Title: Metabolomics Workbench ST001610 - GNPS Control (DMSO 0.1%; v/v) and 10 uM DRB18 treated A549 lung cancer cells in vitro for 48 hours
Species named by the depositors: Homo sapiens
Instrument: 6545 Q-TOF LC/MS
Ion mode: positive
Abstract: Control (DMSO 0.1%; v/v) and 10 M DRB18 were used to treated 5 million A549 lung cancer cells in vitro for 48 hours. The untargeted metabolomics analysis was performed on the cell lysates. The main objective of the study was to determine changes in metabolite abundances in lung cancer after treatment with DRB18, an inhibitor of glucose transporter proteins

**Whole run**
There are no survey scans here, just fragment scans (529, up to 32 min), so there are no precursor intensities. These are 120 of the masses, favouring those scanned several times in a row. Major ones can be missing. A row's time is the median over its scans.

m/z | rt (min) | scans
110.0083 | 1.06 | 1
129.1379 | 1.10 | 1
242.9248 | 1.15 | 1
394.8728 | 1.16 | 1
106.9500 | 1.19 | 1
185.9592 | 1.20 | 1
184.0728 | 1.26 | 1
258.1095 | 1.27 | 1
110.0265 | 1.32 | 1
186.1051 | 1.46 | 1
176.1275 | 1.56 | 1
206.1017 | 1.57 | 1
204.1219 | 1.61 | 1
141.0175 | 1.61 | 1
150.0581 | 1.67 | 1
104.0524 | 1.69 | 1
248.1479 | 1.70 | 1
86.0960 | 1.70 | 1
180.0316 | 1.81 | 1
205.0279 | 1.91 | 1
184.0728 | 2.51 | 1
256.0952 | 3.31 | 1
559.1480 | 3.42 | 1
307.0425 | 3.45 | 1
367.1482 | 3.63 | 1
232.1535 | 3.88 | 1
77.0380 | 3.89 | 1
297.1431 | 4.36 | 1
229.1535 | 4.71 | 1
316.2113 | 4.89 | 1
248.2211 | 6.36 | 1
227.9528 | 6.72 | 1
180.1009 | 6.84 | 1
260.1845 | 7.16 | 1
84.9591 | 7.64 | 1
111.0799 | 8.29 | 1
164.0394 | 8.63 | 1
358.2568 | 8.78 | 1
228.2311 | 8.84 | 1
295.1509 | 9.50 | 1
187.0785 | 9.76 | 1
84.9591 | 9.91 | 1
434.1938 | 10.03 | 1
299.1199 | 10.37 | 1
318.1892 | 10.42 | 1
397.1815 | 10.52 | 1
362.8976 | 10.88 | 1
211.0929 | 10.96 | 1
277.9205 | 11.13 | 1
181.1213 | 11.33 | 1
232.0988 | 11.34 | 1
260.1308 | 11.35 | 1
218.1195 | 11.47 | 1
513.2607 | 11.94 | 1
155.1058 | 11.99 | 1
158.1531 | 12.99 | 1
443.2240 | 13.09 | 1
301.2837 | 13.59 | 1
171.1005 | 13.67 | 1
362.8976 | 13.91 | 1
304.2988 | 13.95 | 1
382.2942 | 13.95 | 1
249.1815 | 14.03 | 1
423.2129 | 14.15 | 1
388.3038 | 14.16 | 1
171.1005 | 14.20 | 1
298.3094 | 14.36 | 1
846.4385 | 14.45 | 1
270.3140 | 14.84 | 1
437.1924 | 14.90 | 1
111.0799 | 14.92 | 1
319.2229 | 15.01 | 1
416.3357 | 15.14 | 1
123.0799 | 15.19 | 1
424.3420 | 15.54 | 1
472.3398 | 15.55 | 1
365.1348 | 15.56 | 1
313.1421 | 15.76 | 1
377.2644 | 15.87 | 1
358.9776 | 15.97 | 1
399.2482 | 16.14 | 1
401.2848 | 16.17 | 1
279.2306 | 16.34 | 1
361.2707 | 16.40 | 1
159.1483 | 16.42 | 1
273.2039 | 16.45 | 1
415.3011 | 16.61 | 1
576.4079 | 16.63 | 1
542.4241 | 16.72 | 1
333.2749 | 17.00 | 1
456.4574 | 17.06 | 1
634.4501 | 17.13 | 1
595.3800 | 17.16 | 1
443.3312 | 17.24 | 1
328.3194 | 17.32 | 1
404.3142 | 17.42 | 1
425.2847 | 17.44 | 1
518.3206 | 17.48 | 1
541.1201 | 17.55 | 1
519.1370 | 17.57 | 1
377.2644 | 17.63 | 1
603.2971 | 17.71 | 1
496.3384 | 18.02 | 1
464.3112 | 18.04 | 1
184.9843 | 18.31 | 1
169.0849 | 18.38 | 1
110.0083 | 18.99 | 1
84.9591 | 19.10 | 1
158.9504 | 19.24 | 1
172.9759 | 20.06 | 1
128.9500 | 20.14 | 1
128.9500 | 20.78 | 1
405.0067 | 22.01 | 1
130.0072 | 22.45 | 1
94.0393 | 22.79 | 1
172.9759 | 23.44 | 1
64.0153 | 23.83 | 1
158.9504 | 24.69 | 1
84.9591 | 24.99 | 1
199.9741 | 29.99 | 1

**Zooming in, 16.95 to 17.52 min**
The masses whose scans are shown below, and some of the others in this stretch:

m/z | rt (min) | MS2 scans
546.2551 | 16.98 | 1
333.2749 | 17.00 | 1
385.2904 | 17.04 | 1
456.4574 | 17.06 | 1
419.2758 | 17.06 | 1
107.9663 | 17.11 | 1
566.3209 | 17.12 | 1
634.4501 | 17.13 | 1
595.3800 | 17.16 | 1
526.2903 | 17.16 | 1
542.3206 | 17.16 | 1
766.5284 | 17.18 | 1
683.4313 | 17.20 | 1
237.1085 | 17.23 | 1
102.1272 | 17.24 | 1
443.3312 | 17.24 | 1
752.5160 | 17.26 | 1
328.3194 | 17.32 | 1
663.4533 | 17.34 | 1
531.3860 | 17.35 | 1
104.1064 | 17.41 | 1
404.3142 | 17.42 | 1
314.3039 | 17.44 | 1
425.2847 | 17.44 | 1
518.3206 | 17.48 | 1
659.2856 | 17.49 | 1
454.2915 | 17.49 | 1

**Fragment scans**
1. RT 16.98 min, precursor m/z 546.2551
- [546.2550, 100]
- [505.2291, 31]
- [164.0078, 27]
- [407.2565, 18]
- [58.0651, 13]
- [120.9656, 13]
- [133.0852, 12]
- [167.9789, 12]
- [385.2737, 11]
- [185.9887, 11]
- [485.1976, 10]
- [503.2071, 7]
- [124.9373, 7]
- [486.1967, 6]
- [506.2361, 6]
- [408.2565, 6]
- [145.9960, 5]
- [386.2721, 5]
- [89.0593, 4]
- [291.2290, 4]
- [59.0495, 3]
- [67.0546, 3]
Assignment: Low-mass fragments fit 89.0593 C4H9O2+, 67.0546 C5H7+, 59.0495 C3H7O+, 58.0651 C3H8N+.

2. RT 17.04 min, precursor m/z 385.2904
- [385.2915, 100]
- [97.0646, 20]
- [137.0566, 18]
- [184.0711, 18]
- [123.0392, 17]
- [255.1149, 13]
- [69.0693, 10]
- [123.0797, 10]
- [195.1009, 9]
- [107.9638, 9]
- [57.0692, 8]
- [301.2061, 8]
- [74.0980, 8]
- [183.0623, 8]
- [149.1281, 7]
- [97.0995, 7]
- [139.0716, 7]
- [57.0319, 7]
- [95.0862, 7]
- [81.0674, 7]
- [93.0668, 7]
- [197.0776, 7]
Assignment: Low-mass fragments fit 95.0862 C7H11+, 69.0693 C5H9+, 57.0692 C4H9+.

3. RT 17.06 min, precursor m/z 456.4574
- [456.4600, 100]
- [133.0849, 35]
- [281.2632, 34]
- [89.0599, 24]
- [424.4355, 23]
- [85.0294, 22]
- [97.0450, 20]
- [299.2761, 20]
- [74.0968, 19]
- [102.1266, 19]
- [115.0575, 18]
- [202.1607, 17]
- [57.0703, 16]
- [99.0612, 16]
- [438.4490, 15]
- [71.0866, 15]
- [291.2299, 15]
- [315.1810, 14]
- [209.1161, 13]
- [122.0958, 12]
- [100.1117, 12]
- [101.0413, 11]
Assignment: Precursor loses H2O to 438.4490. Low-mass fragments fit 102.1266 C6H16N+, 100.1117 C6H14N+, 89.0599 C4H9O2+, 85.0294 C4H5O2+, 74.0968 C4H12N+, 71.0866 C5H11+, 57.0703 C4H9+.

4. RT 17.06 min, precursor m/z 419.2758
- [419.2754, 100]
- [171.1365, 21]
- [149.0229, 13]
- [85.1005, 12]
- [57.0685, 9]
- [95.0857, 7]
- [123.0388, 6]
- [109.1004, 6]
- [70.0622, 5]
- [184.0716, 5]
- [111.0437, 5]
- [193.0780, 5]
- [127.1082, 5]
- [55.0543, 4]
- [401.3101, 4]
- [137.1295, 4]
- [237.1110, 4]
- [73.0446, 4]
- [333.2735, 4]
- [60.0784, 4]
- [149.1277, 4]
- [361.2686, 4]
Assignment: Low-mass fragments fit 149.1277 C6H17N2O2+, 95.0857 C7H11+, 85.1005 C6H13+, 57.0685 C4H9+, 55.0543 C4H7+.

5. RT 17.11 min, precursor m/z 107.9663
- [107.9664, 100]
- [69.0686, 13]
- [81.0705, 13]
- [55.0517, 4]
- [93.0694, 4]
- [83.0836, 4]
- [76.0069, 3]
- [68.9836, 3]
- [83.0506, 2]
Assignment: No annotation.

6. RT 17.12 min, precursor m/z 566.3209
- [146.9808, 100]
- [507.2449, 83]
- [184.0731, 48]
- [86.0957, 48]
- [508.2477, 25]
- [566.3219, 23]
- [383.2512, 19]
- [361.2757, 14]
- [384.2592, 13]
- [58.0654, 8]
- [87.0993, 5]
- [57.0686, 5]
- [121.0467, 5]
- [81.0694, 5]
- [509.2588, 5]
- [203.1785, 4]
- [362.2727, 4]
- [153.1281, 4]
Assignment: Likely formula C28H50NO7P ([M+Na]+, ion C28H50NNaO7P+). (p = 0.91). Class: Glycerophospholipids.
Peak formulas, by exact mass:
566.3219: precursor
507.2449: C25H41NaO7P+
203.1785: C15H23+
153.1281: C10H17O+
146.9808: C2H5NaO4P+
86.0957: C5H12N+
81.0694: C6H9+
58.0654: C3H8N+
57.0686: C4H9+

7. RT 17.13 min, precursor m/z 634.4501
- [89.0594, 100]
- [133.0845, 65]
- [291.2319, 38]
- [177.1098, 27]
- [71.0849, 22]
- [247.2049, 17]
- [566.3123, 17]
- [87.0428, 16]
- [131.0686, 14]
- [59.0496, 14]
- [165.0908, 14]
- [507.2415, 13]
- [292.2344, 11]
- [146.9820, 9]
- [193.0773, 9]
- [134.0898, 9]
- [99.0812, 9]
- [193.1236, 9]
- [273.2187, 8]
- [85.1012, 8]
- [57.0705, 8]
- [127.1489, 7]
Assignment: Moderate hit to Nonoxynol-9, CCCCCCCCCc1ccc(OCCOCCOCCOCCOCCOCCOCCOCCOCCO)cc1; C33H60O10 as [M+NH4]+. The formula is firmer than the structure. Class: Benzenoids / Phenol ethers.
Peak formulas, by exact mass:
291.2319: C19H31O2+
273.2187: C19H29O+
247.2049: C17H27O+
193.1236: C12H17O2+
165.0908: C10H13O2+
133.0845: C6H13O3+
89.0594: C4H9O2+
87.0428: C4H7O2+
85.1012: C6H13+
71.0849: C5H11+
57.0705: C4H9+

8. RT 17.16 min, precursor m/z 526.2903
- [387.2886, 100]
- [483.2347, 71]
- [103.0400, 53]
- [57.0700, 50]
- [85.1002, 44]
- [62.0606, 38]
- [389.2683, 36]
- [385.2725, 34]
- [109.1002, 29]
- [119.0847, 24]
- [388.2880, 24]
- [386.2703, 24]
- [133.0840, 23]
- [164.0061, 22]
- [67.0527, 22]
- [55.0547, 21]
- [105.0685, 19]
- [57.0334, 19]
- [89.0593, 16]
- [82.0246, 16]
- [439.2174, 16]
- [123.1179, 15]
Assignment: Level 4: C27H45NO7P+.
Peak formulas, by exact mass:
389.2683: C24H37O4+
387.2886: C25H39O3+
386.2703: C24H36NO3+
385.2725: C25H37O3+
123.1179: C9H15+
119.0847: C9H11+
109.1002: C8H13+
105.0685: C8H9+
103.0400: C4H7O3+
85.1002: C6H13+
62.0606: C2H8NO+
57.0700: C4H9+
57.0334: C3H5O+
55.0547: C4H7+

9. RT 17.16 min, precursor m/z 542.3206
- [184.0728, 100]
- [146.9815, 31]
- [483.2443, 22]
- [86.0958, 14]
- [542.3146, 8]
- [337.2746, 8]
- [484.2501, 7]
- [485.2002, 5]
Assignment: Tentative composition C26H50NNaO7P+. (p = 0.87). Class: Glycerophospholipids.
Peak formulas, by exact mass:
542.3146: precursor
483.2443: C23H41NaO7P+
337.2746: C21H37O3+
146.9815: C2H5NaO4P+
86.0958: C5H12N+

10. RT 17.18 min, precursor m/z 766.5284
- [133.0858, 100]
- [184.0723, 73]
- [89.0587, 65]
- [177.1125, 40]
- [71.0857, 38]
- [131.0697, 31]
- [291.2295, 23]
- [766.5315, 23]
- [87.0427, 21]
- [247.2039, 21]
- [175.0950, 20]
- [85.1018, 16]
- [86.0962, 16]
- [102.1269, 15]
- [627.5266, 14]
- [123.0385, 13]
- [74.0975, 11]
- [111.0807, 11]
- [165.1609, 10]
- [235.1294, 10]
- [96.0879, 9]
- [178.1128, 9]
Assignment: Low-mass fragments fit 102.1269 C6H16N+, 89.0587 C4H9O2+, 87.0427 C4H7O2+, 86.0962 C5H12N+, 85.1018 C6H13+, 74.0975 C4H12N+, 71.0857 C5H11+.

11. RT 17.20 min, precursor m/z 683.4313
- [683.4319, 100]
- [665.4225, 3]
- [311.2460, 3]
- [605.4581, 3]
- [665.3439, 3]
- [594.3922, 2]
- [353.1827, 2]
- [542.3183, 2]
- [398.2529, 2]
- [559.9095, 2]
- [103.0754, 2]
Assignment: Tentative composition C35H64NaO11+. Another ion of the same compound would help confirm this.

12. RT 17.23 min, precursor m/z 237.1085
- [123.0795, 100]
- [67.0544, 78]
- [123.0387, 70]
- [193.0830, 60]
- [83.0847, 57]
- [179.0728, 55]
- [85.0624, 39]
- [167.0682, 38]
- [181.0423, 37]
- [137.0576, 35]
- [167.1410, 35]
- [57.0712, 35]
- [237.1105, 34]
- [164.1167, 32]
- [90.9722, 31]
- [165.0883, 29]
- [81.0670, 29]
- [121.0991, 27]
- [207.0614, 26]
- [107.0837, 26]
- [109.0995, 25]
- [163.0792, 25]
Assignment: Tentative composition C11H18NaO4+. This spectrum alone may not be enough to confirm it. (p = 0.55).
Peak formulas, by exact mass:
237.1105: precursor
207.0614: C9H12NaO4+
193.0830: C9H14NaO3+
167.0682: C7H12NaO3+
165.0883: C8H14NaO2+
137.0576: C6H10NaO2+
123.0795: C8H11O+
83.0847: C6H11+
67.0544: C5H7+

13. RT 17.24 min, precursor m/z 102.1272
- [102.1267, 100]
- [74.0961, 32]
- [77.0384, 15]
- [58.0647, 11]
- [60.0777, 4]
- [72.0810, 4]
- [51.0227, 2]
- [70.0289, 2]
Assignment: [M+H]+ of C6H15N; best candidate, uncertain: Triethylamine, CCN(CC)CC. (p = 0.61). Class: Organonitrogen compounds.
Peak formulas, by exact mass:
102.1267: precursor
74.0961: C4H12N+
72.0810: C4H10N+
58.0647: C3H8N+
Ranked candidates for C6H15N [M+H]+:
0.61 Triethylamine, CCN(CC)CC
0.39 something else

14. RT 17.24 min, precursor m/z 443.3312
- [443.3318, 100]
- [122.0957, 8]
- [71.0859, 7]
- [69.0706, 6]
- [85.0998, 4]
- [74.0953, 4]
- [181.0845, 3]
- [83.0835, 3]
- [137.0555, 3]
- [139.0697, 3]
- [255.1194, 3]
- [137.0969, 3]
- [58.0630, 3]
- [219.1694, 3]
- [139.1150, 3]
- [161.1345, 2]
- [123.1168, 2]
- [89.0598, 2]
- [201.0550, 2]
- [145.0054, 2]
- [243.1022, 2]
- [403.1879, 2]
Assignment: Low-mass fragments fit 137.0969 C9H13O+, 123.1168 C9H15+, 89.0598 C4H9O2+, 85.0998 C6H13+, 74.0953 C4H12N+, 71.0859 C5H11+, 69.0706 C5H9+.

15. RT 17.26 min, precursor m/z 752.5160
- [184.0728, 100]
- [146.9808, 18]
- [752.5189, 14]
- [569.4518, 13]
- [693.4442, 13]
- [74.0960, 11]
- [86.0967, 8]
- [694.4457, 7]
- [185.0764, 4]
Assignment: Composition C40H76NNaO8P+; not identified further. (p = 0.98). Class: Glycerophospholipids.
Peak formulas, by exact mass:
752.5189: precursor
694.4457: C36H66NNaO8P+
693.4442: C37H67NaO8P+
146.9808: C2H5NaO4P+
86.0967: C5H12N+
74.0960: C4H12N+

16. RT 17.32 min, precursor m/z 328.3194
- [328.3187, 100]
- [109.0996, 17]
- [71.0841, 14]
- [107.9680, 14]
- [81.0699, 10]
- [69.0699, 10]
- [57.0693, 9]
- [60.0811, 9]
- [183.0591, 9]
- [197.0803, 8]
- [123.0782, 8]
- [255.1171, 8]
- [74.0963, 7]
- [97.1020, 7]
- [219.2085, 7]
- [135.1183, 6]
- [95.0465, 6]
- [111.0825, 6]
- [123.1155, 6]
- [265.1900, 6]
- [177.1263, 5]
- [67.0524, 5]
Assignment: Tentative composition C20H42NO2+.

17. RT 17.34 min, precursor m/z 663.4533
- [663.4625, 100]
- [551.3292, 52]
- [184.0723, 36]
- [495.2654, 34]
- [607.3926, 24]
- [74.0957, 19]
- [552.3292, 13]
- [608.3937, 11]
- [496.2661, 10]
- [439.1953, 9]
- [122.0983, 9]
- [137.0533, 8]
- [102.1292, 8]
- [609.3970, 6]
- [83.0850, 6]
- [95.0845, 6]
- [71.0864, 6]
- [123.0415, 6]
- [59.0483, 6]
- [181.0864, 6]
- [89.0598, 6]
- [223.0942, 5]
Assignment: Precursor loses C4H8 to 607.3926. Low-mass fragments fit 89.0598 C4H9O2+, 83.0850 C6H11+, 74.0957 C4H12N+, 71.0864 C5H11+, 59.0483 C3H7O+.

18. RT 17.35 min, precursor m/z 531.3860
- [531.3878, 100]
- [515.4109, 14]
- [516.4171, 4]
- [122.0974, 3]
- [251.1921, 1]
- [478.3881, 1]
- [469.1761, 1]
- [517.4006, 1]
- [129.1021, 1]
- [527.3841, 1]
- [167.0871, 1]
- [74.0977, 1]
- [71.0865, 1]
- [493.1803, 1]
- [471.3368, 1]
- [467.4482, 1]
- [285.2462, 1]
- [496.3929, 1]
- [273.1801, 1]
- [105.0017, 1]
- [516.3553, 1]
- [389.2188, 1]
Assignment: Low-mass fragments fit 122.0974 C8H12N+, 71.0865 C5H11+.

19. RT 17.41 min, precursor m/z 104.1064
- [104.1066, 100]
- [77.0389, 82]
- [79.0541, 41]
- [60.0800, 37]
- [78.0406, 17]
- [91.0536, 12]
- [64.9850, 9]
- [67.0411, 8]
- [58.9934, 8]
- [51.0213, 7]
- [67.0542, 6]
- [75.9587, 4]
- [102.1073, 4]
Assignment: Tentative composition C5H14NO+. Much of the strong signal is not assigned to this ion.

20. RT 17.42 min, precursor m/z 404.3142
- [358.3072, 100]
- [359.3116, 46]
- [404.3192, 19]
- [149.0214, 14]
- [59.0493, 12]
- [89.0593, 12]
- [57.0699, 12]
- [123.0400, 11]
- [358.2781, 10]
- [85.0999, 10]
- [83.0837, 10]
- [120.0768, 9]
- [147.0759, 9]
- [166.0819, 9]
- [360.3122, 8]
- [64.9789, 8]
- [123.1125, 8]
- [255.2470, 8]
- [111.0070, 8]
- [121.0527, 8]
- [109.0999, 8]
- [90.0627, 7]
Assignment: Tentative composition C25H42NO3+. (p = 0.55).
Peak formulas, by exact mass:
404.3192: precursor
358.3072: C24H40NO+
111.0070: C5H3O3+
109.0999: C8H13+
85.0999: C6H13+
59.0493: C3H7O+
57.0699: C4H9+

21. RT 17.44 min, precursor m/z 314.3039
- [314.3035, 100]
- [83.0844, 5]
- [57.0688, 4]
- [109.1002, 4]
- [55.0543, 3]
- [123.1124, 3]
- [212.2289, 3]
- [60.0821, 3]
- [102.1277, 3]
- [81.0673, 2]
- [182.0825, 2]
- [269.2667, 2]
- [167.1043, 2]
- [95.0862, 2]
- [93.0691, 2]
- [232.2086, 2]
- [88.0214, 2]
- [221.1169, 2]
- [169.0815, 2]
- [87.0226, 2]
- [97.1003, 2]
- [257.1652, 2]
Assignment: Tentative composition C19H40NO2+.

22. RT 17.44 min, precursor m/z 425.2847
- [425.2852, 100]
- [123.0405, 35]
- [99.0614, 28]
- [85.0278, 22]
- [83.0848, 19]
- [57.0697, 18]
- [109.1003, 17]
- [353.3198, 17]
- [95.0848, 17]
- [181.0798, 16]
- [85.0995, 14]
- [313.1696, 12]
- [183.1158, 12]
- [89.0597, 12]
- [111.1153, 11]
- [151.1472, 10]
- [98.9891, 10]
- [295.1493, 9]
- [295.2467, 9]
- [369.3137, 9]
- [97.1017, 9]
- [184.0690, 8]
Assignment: Low-mass fragments fit 97.1017 C7H13+, 89.0597 C4H9O2+, 83.0848 C6H11+, 57.0697 C4H9+.

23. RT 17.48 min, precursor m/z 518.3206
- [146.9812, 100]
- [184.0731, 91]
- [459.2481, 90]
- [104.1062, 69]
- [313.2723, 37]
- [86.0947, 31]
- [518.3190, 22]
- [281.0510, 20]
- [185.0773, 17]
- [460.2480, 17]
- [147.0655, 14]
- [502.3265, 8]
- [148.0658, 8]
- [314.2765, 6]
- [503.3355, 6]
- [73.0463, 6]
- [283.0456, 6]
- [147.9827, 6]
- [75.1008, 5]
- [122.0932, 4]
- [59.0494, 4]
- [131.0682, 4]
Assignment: [M+Na]+ of C24H50NO7P. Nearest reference: LPC 16:0; the fit is partial. (lysophosphatidylcholine).
Peak formulas, by exact mass:
518.3190: precursor
459.2481: C21H41NaO7P+
313.2723: C19H37O3+
146.9812: C2H5NaO4P+
104.1062: C5H14NO+

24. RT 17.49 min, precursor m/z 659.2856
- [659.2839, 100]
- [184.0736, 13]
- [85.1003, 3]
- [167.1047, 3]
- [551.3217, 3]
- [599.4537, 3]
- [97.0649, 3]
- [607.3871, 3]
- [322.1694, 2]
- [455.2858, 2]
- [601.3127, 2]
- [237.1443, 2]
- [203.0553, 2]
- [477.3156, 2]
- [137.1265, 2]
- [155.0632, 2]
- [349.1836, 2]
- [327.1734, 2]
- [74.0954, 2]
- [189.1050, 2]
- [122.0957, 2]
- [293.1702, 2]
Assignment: Low-mass fragments fit 85.1003 C6H13+, 74.0954 C4H12N+.

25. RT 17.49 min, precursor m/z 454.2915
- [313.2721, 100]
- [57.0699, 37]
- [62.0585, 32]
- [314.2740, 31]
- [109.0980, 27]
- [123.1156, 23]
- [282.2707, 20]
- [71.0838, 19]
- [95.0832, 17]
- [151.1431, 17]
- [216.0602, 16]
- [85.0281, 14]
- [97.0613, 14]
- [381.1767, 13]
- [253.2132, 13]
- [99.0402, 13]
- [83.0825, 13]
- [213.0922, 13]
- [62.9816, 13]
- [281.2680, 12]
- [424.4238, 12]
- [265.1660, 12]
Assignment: lysophosphatidylethanolamine; LPE 16:0; C21H44NO7P; [M+H]+. The spectrum gives chain length, not branching or attachment site.
Peak formulas, by exact mass:
313.2721: C19H37O3+
213.0922: C14H13O2+
123.1156: C9H15+
85.0281: C4H5O2+
57.0699: C4H9+

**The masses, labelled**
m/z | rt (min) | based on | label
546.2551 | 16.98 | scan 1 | unknown
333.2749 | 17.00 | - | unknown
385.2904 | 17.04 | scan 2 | unknown
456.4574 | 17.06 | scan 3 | unknown
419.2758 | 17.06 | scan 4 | unknown
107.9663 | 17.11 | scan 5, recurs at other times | unknown (perhaps background, or a peak's tail)
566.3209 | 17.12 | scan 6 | probably C28H50NO7P [M+Na]+
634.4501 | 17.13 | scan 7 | tentatively Nonoxynol-9 or an isomer, C33H60O10 [M+NH4]+, usually a lab contaminant
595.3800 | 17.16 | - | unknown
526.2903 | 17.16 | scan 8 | C27H45NO7P+
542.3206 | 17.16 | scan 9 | tentatively C26H50NNaO7P+
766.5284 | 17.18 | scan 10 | unknown
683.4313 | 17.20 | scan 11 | tentatively C35H64NaO11+
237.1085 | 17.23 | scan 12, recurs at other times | tentatively C11H18NaO4+ (perhaps background, or a peak's tail)
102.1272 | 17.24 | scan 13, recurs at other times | tentatively Triethylamine, C6H15N [M+H]+, usually a lab contaminant (perhaps background, or a peak's tail)
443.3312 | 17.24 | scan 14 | unknown
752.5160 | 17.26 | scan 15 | C40H76NNaO8P+
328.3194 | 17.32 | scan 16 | tentatively C20H42NO2+
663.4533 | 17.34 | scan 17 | unknown
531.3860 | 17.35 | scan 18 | unknown
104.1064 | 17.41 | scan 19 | tentatively C5H14NO+ (the spectrum may be mixed)
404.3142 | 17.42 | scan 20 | tentatively C25H42NO3+
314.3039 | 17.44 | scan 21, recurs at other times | tentatively C19H40NO2+ (perhaps background, or a peak's tail)
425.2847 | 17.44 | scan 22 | unknown
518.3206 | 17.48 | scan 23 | tentatively LPC 16:0 or an isomer, C24H50NO7P [M+Na]+
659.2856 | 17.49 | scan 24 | unknown
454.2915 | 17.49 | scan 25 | LPE 16:0, C21H44NO7P [M+H]+